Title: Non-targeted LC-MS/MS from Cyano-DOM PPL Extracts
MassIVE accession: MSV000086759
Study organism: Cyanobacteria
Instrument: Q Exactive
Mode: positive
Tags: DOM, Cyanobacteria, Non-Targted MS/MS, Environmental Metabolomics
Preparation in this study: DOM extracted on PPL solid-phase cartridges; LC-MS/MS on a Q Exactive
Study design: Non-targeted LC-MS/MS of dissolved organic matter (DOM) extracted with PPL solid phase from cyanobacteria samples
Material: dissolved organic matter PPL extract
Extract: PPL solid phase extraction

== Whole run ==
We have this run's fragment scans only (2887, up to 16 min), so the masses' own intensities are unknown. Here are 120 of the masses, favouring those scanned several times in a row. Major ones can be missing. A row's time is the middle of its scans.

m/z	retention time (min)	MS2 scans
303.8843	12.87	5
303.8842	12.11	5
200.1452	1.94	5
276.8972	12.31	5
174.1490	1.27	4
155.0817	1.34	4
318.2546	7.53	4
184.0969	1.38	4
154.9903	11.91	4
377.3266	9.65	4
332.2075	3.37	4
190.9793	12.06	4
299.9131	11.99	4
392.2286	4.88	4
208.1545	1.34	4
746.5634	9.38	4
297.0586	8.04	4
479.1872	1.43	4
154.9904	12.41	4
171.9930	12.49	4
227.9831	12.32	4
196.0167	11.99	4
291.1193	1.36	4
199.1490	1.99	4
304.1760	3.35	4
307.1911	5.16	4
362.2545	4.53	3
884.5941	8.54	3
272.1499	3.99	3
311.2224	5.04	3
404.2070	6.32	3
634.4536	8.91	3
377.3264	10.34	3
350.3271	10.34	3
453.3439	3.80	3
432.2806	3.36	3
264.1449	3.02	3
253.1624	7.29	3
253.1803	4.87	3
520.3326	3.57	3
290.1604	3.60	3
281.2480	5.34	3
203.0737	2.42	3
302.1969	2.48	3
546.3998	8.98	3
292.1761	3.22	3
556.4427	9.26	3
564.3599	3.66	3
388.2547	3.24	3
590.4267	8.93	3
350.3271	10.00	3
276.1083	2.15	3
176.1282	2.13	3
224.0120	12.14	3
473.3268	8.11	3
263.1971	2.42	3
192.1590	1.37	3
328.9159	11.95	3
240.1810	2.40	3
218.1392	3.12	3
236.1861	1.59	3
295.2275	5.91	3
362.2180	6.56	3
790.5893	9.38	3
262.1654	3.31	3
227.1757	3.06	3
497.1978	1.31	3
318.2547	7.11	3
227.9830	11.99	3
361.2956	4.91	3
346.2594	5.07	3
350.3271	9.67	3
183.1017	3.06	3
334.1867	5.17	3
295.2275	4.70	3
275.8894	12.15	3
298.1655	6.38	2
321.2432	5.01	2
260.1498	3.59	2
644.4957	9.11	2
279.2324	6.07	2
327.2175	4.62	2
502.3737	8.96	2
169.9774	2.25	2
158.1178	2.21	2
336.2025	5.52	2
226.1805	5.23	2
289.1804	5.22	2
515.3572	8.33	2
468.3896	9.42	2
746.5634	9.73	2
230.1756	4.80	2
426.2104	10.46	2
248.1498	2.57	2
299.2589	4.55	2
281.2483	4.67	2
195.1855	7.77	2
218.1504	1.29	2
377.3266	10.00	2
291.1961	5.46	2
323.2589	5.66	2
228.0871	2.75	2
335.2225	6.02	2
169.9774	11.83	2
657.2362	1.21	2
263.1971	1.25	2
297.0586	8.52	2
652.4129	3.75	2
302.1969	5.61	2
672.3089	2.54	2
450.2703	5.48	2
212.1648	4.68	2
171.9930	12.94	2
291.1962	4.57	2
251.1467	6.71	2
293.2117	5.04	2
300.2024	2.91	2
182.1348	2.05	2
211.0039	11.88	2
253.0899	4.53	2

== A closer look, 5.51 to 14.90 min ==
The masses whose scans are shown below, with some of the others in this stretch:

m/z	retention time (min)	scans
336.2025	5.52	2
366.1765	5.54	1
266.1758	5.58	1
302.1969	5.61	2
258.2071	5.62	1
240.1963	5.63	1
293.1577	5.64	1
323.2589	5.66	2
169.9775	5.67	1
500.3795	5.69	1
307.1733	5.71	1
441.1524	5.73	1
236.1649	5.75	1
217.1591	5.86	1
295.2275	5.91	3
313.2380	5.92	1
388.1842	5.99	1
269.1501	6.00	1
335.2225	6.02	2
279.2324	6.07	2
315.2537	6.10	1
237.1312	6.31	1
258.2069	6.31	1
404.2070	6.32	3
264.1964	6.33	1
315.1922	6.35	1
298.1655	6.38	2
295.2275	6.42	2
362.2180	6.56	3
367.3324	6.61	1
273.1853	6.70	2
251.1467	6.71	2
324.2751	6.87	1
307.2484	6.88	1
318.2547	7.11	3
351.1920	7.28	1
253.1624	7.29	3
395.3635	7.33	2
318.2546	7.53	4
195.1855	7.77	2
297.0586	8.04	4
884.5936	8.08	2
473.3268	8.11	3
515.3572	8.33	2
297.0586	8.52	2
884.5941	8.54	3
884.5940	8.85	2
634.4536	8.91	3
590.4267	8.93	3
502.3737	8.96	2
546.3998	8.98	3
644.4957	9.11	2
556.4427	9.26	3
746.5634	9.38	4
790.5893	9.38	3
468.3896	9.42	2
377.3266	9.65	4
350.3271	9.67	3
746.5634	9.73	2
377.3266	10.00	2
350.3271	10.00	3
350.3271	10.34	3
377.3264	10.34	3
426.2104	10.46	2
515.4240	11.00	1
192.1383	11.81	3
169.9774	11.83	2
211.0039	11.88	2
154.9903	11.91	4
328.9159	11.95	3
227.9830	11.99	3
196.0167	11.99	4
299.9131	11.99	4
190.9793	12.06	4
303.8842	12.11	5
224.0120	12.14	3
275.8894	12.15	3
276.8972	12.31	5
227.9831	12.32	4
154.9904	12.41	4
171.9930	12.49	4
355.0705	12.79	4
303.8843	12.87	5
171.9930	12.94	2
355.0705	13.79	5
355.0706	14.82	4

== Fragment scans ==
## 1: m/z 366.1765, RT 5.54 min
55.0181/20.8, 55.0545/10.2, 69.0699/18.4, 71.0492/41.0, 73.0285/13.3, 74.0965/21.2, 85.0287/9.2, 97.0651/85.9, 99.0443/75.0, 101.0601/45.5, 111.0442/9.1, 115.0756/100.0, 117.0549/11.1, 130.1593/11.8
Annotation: Tentative formulas, best first: C15H28NO9+, score 0.89. If C15H28NO9+: peaks explained: 117.0549 C5H9O3+, 115.0756 C6H11O2+, 111.0442 C6H7O2+, 101.0601 C5H9O2+, 99.0443 C5H7O2+, 97.0651 C6H9O+, 85.0287 C4H5O2+, 73.0285 C3H5O2+, 71.0492 C4H7O+, 69.0699 C5H9+, 55.0545 C4H7+, 55.0181 C3H3O+.

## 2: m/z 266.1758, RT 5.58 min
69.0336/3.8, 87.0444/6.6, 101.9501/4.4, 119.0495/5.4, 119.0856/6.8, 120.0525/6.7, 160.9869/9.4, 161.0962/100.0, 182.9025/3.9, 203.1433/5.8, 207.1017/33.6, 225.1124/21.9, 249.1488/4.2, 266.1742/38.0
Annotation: Likely formula C15H20O3 ([M+NH4]+, ion C15H24NO3+).
Annotated peaks: 87.0444 C4H7O2+ | 119.0495 C8H7O+ | 119.0856 C9H11+ | 161.0962 C11H13O+ | 203.1433 C14H19O+ | 207.1017 C12H15O3+ | 249.1488 C15H21O3+ | 266.1742 precursor

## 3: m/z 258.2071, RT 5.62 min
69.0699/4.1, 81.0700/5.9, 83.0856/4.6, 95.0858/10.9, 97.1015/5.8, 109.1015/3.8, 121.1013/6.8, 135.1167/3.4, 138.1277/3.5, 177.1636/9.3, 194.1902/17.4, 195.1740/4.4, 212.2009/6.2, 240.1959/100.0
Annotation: Likely formula C14H27NO3 ([M+H]+, ion C14H28NO3+).
Annotated peaks: 69.0699 C5H9+ | 81.0700 C6H9+ | 83.0856 C6H11+ | 95.0858 C7H11+ | 97.1015 C7H13+ | 121.1013 C9H13+ | 177.1636 C13H21+ | 194.1902 C13H24N+ | 195.1740 C13H23O+ | 212.2009 C13H26NO+ | 240.1959 C14H26NO2+
Ranked candidates for C14H27NO3 [M+H]+: 14-amino-14-oxotetradecanoic acid, NC(=O)CCCCCCCCCCCCC(=O)O (in silico) 12% | 14-amino-7-oxotetradecanoic acid, NCCCCCCCC(=O)CCCCCC(=O)O 6% | none of these 82%

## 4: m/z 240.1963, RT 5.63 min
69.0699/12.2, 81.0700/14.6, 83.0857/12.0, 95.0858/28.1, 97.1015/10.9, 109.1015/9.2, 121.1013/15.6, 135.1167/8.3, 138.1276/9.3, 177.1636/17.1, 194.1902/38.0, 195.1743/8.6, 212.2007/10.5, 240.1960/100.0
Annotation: Elutes with scan 3, and the two masses fit one molecule, C14H27NO3, as [M+H]+ there and [M+H-H2O]+ here. The ion is then C14H26NO2+.
Annotated peaks: 69.0699 C5H9+ | 81.0700 C6H9+ | 83.0857 C6H11+ | 95.0858 C7H11+ | 97.1015 C7H13+ | 109.1015 C8H13+ | 121.1013 C9H13+ | 135.1167 C10H15+ | 138.1276 C9H16N+ | 177.1636 C13H21+ | 194.1902 C13H24N+ | 195.1743 C13H23O+ | 212.2007 C13H26NO+ | 240.1960 precursor

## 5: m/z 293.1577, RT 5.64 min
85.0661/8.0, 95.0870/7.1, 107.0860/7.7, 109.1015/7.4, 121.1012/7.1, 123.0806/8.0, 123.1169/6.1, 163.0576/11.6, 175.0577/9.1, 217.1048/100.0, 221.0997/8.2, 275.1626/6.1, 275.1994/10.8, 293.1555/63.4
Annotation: Tentative formulas, best first: C17H25O2S+, score 0.36. Low-mass fragments fit 123.1169 C9H15+, 123.0806 C8H11O+, 121.1012 C9H13+, 109.1015 C8H13+, 107.0860 C8H11+.

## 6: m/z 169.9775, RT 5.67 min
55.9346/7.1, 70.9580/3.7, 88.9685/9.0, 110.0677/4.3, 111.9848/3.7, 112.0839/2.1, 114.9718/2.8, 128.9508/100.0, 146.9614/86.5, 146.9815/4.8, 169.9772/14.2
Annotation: Likely inorganic or metal-containing ion.

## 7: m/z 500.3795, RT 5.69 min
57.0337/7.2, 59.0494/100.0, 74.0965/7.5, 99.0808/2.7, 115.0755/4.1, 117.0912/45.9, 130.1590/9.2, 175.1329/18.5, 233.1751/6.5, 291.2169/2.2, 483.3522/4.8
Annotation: [M+NH4]+ of C24H50O9, probably PPG (8), CC(O)COC(C)COC(C)COC(C)COC(C)COC(C)COC(C)COC(C)CO.
Annotated peaks: 57.0337 C3H5O+ | 59.0494 C3H7O+ | 115.0755 C6H11O2+ | 117.0912 C6H13O2+ | 175.1329 C9H19O3+ | 233.1751 C12H25O4+ | 483.3522 C24H51O9+
Ranked candidates for C24H50O9 [M+NH4]+: PPG (8), CC(O)COC(C)COC(C)COC(C)COC(C)COC(C)COC(C)COC(C)CO 72% | CC(O)COC(C)COC(C)COC(C)COCC(C)OCC(C)OCC(C)OCC(C)O 6% | none of these 22%

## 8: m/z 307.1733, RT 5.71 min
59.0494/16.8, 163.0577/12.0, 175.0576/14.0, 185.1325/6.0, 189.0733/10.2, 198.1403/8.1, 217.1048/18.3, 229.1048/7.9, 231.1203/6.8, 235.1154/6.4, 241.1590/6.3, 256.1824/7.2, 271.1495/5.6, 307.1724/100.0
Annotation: Formula only (level 4): ion C18H27O2S+; adduct uncertain.
Annotated peaks: 59.0494 C3H7O+ | 163.0577 C10H11S+ | 175.0576 C11H11S+ | 185.1325 C14H17+ | 189.0733 C12H13S+ | 198.1403 C15H18+• | 217.1048 C14H17S+ | 229.1048 C15H17S+ | 231.1203 C15H19S+ | 235.1154 C14H19OS+ | 241.1590 C17H21O+ | 256.1824 C18H24O+• | 307.1724 precursor

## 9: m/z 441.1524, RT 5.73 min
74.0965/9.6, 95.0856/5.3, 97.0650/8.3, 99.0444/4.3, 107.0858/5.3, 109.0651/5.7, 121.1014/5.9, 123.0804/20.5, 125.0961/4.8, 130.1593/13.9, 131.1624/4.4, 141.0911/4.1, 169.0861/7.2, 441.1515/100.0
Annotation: Likely formula C22H26O8 ([M+Na]+, ion C22H26NaO8+). This ion alone may not settle the call.
Annotated peaks: 95.0856 C7H11+ | 97.0650 C6H9O+ | 99.0444 C5H7O2+ | 107.0858 C8H11+ | 109.0651 C7H9O+ | 121.1014 C9H13+ | 123.0804 C8H11O+ | 125.0961 C8H13O+ | 141.0911 C8H13O2+ | 169.0861 C9H13O3+ | 441.1515 precursor

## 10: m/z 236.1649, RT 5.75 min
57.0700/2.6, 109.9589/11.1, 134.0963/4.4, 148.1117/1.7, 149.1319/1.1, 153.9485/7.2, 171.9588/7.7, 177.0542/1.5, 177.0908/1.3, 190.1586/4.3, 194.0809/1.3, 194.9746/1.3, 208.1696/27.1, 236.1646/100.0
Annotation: Likely formula C14H21NO2 ([M+H]+, ion C14H22NO2+).
Annotated peaks: 57.0700 C4H9+ | 134.0963 C9H12N+ | 148.1117 C10H14N+ | 177.0908 C11H13O2+ | 190.1586 C13H20N+ | 208.1696 C13H22NO+ | 236.1646 precursor

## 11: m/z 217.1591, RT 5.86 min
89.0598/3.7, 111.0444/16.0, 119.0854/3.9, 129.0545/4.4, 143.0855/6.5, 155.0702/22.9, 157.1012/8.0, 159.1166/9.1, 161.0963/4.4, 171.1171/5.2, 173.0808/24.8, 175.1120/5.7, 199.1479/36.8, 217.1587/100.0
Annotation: The ion is C15H21O+.
Annotated peaks: 119.0854 C9H11+ | 143.0855 C11H11+ | 157.1012 C12H13+ | 159.1166 C12H15+ | 161.0963 C11H13O+ | 171.1171 C13H15+ | 175.1120 C12H15O+ | 199.1479 C15H19+ | 217.1587 precursor

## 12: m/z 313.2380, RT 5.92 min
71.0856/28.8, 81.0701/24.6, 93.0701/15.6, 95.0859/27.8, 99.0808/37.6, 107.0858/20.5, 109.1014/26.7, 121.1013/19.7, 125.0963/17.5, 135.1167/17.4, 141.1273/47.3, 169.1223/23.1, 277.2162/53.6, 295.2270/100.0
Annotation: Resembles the [M+H-H2O]+ spectrum of FA 18:2;O3 (m/z 311.2217); the precursor differs by +H2. 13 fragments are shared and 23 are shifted. That gives C18H33O4+. The scaffold is a hypothesis.
Annotated peaks: 71.0856 C5H11+ | 81.0701 C6H9+ | 93.0701 C7H9+ | 95.0859 C7H11+ | 99.0808 C6H11O+ | 107.0858 C8H11+ | 109.1014 C8H13+ | 121.1013 C9H13+ | 125.0963 C8H13O+ | 135.1167 C10H15+ | 277.2162 C18H29O2+ | 295.2270 C18H31O3+

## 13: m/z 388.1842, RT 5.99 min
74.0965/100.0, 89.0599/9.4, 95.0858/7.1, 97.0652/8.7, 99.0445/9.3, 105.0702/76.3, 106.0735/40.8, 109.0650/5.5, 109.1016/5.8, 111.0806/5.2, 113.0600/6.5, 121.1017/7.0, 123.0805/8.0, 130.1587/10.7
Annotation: Low-mass fragments fit 130.1587 C8H20N+, 123.0805 C8H11O+, 121.1017 C9H13+, 113.0600 C6H9O2+, 111.0806 C7H11O+, 109.1016 C8H13+, 109.0650 C7H9O+, 105.0702 C8H9+, 99.0445 C5H7O2+, 97.0652 C6H9O+, 95.0858 C7H11+, 89.0599 C4H9O2+, 74.0965 C4H12N+.

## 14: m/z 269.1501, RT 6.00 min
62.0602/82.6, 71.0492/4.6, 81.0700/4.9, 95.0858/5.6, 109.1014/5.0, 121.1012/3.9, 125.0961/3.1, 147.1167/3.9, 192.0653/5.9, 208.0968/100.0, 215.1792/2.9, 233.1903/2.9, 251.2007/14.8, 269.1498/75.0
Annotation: Tentative composition C13H21N2O4+. This spectrum alone may not be enough to confirm it.
Annotated peaks: 62.0602 C2H8NO+ | 71.0492 C4H7O+ | 81.0700 C6H9+ | 95.0858 C7H11+ | 109.1014 C8H13+ | 192.0653 C10H10NO3+ | 208.0968 C11H14NO3+ | 269.1498 precursor

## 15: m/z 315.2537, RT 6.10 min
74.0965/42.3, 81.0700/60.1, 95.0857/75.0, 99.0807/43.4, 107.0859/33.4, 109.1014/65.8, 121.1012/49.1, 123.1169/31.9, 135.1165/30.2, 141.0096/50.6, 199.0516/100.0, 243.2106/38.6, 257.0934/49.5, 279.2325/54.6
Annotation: Likely formula C18H34O4 ([M+H]+, ion C18H35O4+).
Annotated peaks: 81.0700 C6H9+ | 95.0857 C7H11+ | 99.0807 C6H11O+ | 107.0859 C8H11+ | 109.1014 C8H13+ | 121.1012 C9H13+ | 123.1169 C9H15+ | 135.1165 C10H15+ | 243.2106 C18H27+ | 279.2325 C18H31O2+

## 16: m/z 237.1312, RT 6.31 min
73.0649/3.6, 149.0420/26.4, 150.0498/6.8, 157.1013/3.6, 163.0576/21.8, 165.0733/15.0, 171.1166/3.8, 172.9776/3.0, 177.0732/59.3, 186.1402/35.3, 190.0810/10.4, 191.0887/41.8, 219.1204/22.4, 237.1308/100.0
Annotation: The ion is C14H21OS+.
Annotated peaks: 73.0649 C4H9O+ | 149.0420 C9H9S+ | 150.0498 C9H10S+• | 157.1013 C12H13+ | 163.0576 C10H11S+ | 165.0733 C10H13S+ | 171.1166 C13H15+ | 177.0732 C11H13S+ | 186.1402 C14H18+• | 190.0810 C12H14S+• | 191.0887 C12H15S+ | 219.1204 C14H19S+ | 237.1308 precursor

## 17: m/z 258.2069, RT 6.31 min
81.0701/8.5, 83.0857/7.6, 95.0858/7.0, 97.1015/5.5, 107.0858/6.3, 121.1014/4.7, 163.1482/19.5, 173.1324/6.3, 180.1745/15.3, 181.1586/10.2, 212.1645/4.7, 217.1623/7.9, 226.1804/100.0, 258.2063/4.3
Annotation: The ion is C14H28NO3+.
Annotated peaks: 81.0701 C6H9+ | 83.0857 C6H11+ | 95.0858 C7H11+ | 97.1015 C7H13+ | 107.0858 C8H11+ | 121.1014 C9H13+ | 163.1482 C12H19+ | 173.1324 C13H17+ | 180.1745 C12H22N+ | 181.1586 C12H21O+ | 212.1645 C12H22NO2+ | 226.1804 C13H24NO2+ | 258.2063 precursor

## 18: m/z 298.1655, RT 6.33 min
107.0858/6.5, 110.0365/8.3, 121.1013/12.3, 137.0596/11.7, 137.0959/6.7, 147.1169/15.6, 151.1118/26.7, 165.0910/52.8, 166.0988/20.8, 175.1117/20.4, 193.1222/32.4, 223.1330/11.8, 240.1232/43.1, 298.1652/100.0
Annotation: The ion is C15H24NO5+.
Annotated peaks: 107.0858 C8H11+ | 110.0365 C6H6O2+• | 121.1013 C9H13+ | 137.0596 C8H9O2+ | 137.0959 C9H13O+ | 147.1169 C11H15+ | 151.1118 C10H15O+ | 165.0910 C10H13O2+ | 166.0988 C10H14O2+• | 175.1117 C12H15O+ | 193.1222 C12H17O2+ | 223.1330 C13H19O3+ | 240.1232 C12H18NO4+ | 298.1652 precursor

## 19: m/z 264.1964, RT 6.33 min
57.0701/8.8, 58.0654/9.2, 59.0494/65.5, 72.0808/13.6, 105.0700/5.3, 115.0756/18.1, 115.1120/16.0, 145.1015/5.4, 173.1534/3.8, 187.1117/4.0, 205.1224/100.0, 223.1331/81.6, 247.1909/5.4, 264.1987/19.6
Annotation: The ion is C16H26NO2+.
Annotated peaks: 57.0701 C4H9+ | 58.0654 C3H8N+ | 59.0494 C3H7O+ | 72.0808 C4H10N+ | 105.0700 C8H9+ | 115.0756 C6H11O2+ | 115.1120 C7H15O+ | 145.1015 C11H13+ | 205.1224 C13H17O2+ | 264.1987 precursor

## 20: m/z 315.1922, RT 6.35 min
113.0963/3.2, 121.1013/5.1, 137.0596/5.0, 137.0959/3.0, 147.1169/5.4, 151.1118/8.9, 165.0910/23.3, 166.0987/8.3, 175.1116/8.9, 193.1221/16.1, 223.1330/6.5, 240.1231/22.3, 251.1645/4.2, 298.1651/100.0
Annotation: Likely formula C15H23NO5 ([M+NH4]+, ion C15H27N2O5+).
Annotated peaks: 121.1013 C9H13+ | 137.0596 C8H9O2+ | 147.1169 C11H15+ | 151.1118 C10H15O+ | 165.0910 C10H13O2+ | 175.1116 C12H15O+ | 193.1221 C12H17O2+ | 223.1330 C13H19O3+ | 240.1231 C12H18NO4+ | 298.1651 C15H24NO5+

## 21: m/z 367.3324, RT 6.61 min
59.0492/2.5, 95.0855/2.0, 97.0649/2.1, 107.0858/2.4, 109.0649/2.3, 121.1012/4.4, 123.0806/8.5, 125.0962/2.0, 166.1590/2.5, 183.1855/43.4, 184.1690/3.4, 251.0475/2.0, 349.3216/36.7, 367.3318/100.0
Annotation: The ion is C22H43N2O2+.
Annotated peaks: 59.0492 C3H7O+ | 95.0855 C7H11+ | 97.0649 C6H9O+ | 107.0858 C8H11+ | 109.0649 C7H9O+ | 121.1012 C9H13+ | 123.0806 C8H11O+ | 125.0962 C8H13O+ | 166.1590 C11H20N+ | 183.1855 C11H23N2+ | 184.1690 C11H22NO+ | 349.3216 C22H41N2O+ | 367.3318 precursor

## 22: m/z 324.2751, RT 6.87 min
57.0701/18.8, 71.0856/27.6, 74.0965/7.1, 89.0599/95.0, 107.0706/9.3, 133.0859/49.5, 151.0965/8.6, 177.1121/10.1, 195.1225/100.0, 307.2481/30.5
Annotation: Tentatively CCCCCCCCOCCOCCOCCOCCO (C16H34O5, [M+NH4]+). Class: Organooxygen compounds.
Annotated peaks: 57.0701 C4H9+ | 71.0856 C5H11+ | 89.0599 C4H9O2+ | 107.0706 C4H11O3+ | 133.0859 C6H13O3+ | 151.0965 C6H15O4+ | 177.1121 C8H17O4+ | 195.1225 C8H19O5+ | 307.2481 C16H35O5+
Ranked candidates for C16H34O5 [M+NH4]+: CCCCCCCCOCCOCCOCCOCCO 64% | none of these 36%

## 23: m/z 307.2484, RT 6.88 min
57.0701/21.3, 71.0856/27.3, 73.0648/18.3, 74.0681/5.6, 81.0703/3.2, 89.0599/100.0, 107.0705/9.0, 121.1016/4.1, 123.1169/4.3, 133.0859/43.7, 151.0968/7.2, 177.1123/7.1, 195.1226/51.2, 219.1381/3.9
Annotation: Comes out with scan 22, and together they fit one molecule, C16H34O5, as [M+NH4]+ there and [M+H]+ here. That would make the ion C16H35O5+.
Annotated peaks: 57.0701 C4H9+ | 71.0856 C5H11+ | 73.0648 C4H9O+ | 89.0599 C4H9O2+ | 107.0705 C4H11O3+ | 121.1016 C9H13+ | 123.1169 C9H15+ | 133.0859 C6H13O3+ | 151.0968 C6H15O4+ | 177.1123 C8H17O4+ | 195.1226 C8H19O5+
Ranked candidates for C16H34O5 [M+H]+: CCCCCCCCOCCOCCOCCOCCO 42% | none of these 58%

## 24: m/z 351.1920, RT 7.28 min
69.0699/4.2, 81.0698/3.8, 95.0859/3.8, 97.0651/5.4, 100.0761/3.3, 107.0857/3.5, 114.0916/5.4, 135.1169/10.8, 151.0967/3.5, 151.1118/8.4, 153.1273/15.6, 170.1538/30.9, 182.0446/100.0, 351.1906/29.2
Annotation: Likely formula C18H26N2O5 ([M+H]+, ion C18H27N2O5+).
Annotated peaks: 69.0699 C5H9+ | 97.0651 C6H9O+ | 114.0916 C6H12NO+ | 135.1169 C10H15+ | 151.1118 C10H15O+ | 153.1273 C10H17O+ | 170.1538 C10H20NO+ | 182.0446 C8H8NO4+ | 351.1906 precursor
Ranked candidates for C18H26N2O5 [M+H]+: COc1cc(CNC(=O)CCCCC=CC(C)C)cc([N+](=O)[O-])c1O (in silico) 10% | none of these 90%

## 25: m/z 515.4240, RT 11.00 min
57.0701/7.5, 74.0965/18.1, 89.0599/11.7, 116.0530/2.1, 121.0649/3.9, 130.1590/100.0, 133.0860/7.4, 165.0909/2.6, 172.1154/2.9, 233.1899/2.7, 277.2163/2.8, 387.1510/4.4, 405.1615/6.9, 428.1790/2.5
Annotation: Tentative formulas, best first: C29H59N2O3S+, score 0.26. Low-mass fragments fit 133.0860 C6H13O3+, 130.1590 C8H20N+, 89.0599 C4H9O2+, 74.0965 C4H12N+, 57.0701 C4H9+.

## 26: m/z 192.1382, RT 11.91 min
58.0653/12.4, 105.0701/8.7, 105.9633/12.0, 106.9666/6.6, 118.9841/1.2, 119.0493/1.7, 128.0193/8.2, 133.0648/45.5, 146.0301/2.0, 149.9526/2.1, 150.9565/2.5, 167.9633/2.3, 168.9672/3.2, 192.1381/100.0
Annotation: Tentative composition C12H18NO+. This spectrum alone may not be enough to confirm it.
Annotated peaks: 58.0653 C3H8N+ | 105.0701 C8H9+ | 133.0648 C9H9O+ | 192.1381 precursor

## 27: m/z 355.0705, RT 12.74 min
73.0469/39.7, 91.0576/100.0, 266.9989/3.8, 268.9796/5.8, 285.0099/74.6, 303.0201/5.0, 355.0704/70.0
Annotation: Likely siloxane background ion.

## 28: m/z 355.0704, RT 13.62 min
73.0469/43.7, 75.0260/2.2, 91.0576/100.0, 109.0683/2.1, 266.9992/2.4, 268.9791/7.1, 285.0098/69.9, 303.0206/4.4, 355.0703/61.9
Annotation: Likely siloxane background ion.

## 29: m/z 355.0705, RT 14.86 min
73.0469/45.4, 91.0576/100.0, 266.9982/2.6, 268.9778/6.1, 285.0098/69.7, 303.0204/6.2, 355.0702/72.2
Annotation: Likely siloxane background ion.

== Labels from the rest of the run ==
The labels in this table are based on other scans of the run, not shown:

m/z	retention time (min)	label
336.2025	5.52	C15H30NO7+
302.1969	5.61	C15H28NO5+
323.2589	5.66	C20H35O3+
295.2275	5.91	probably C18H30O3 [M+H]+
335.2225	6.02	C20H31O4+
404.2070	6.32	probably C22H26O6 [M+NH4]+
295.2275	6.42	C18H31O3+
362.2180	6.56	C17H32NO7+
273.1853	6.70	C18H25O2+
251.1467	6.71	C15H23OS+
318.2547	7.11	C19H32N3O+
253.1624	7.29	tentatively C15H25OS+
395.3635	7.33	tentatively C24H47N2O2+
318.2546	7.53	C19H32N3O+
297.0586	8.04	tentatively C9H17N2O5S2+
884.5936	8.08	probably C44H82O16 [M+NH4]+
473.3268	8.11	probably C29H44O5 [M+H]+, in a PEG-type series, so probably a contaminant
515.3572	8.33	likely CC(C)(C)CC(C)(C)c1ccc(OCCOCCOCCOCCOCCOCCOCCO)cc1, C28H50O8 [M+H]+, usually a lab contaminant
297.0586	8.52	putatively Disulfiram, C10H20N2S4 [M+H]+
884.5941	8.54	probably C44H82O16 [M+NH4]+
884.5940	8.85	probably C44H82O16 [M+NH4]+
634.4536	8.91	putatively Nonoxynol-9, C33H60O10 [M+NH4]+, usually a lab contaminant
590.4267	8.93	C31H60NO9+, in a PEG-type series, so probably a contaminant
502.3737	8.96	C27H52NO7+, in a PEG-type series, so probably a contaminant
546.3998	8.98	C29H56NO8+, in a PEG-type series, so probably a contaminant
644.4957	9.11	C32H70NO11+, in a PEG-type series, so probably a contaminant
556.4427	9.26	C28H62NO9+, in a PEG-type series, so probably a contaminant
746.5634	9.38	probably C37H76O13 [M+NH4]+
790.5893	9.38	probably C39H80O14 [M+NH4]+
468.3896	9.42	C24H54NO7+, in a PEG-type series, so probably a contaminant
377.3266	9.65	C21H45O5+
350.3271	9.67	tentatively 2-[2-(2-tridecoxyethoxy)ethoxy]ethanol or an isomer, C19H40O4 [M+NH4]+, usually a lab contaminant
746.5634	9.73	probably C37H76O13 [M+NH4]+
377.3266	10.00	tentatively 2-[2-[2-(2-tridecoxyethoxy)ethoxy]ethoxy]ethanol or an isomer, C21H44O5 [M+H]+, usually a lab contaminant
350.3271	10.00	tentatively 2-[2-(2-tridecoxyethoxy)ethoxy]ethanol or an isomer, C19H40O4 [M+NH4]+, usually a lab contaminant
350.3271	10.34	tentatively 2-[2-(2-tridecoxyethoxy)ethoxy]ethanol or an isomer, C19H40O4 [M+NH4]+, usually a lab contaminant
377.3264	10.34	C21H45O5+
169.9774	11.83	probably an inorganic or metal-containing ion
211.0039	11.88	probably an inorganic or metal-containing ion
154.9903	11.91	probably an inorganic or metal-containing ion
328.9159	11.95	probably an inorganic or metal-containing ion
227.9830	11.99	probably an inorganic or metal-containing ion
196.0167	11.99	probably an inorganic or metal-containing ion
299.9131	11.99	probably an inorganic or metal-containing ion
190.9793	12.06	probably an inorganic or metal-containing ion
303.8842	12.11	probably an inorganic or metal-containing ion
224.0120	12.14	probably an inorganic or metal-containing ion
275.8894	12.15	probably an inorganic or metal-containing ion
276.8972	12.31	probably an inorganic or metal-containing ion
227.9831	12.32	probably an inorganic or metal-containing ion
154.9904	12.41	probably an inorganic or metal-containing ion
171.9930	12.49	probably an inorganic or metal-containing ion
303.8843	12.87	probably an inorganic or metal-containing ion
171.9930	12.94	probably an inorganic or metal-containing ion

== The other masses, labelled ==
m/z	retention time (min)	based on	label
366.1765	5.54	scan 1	no label
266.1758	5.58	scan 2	probably C15H20O3 [M+NH4]+
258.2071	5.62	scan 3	probably C14H27NO3 [M+H]+
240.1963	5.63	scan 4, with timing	probably [M+H-H2O]+ of the molecule that gives 258.2071 (C14H27NO3)
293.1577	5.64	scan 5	no label
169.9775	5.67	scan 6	probably an inorganic or metal-containing ion
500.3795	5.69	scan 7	likely PPG (8), C24H50O9 [M+NH4]+, usually a lab contaminant
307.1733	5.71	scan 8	C18H27O2S+
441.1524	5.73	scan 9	probably C22H26O8 [M+Na]+
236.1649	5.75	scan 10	probably C14H21NO2 [M+H]+
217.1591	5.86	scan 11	C15H21O+
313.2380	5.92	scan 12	C18H33O4+
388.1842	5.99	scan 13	no label
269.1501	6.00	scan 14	tentatively C13H21N2O4+
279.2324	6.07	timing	probably [M+H-2H2O]+ of the molecule that gives 315.2537 (C18H34O4)
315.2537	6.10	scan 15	probably C18H34O4 [M+H]+
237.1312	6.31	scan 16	C14H21OS+
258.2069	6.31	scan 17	C14H28NO3+
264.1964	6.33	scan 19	C16H26NO2+
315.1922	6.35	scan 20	probably C15H23NO5 [M+NH4]+
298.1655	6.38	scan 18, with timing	probably [M+H]+ of the molecule that gives 315.1922 (C15H23NO5)
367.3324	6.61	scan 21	C22H43N2O2+
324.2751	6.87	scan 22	tentatively CCCCCCCCOCCOCCOCCOCCO, C16H34O5 [M+NH4]+, usually a lab contaminant
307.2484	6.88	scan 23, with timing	probably [M+H]+ of the molecule that gives 324.2751 (tentatively CCCCCCCCOCCOCCOCCOCCO), usually a lab contaminant
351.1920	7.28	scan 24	probably C18H26N2O5 [M+H]+
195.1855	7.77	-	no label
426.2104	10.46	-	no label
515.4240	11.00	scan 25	no label
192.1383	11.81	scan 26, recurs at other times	tentatively C12H18NO+ (perhaps background, or a peak's tail)
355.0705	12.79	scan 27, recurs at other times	probably a siloxane background ion (perhaps background, or a peak's tail)
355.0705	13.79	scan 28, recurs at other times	probably a siloxane background ion (perhaps background, or a peak's tail)
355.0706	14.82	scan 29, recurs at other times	probably a siloxane background ion (perhaps background, or a peak's tail)

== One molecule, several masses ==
- At 5.62 min, 2 masses probably come from one molecule, C14H27NO3: 258.2071 [M+H]+ and 240.1963 [M+H-H2O]+.
- At 6.10 min, 2 masses probably come from one molecule, C18H34O4: 315.2537 [M+H]+ and 279.2324 [M+H-2H2O]+.
- At 6.35 min, 2 masses probably come from one molecule, C15H23NO5: 315.1922 [M+NH4]+ and 298.1655 [M+H]+.
- At 6.87 min, 2 masses probably come from one molecule, tentatively CCCCCCCCOCCOCCOCCOCCO (C16H34O5), usually a lab contaminant: 324.2751 [M+NH4]+ and 307.2484 [M+H]+.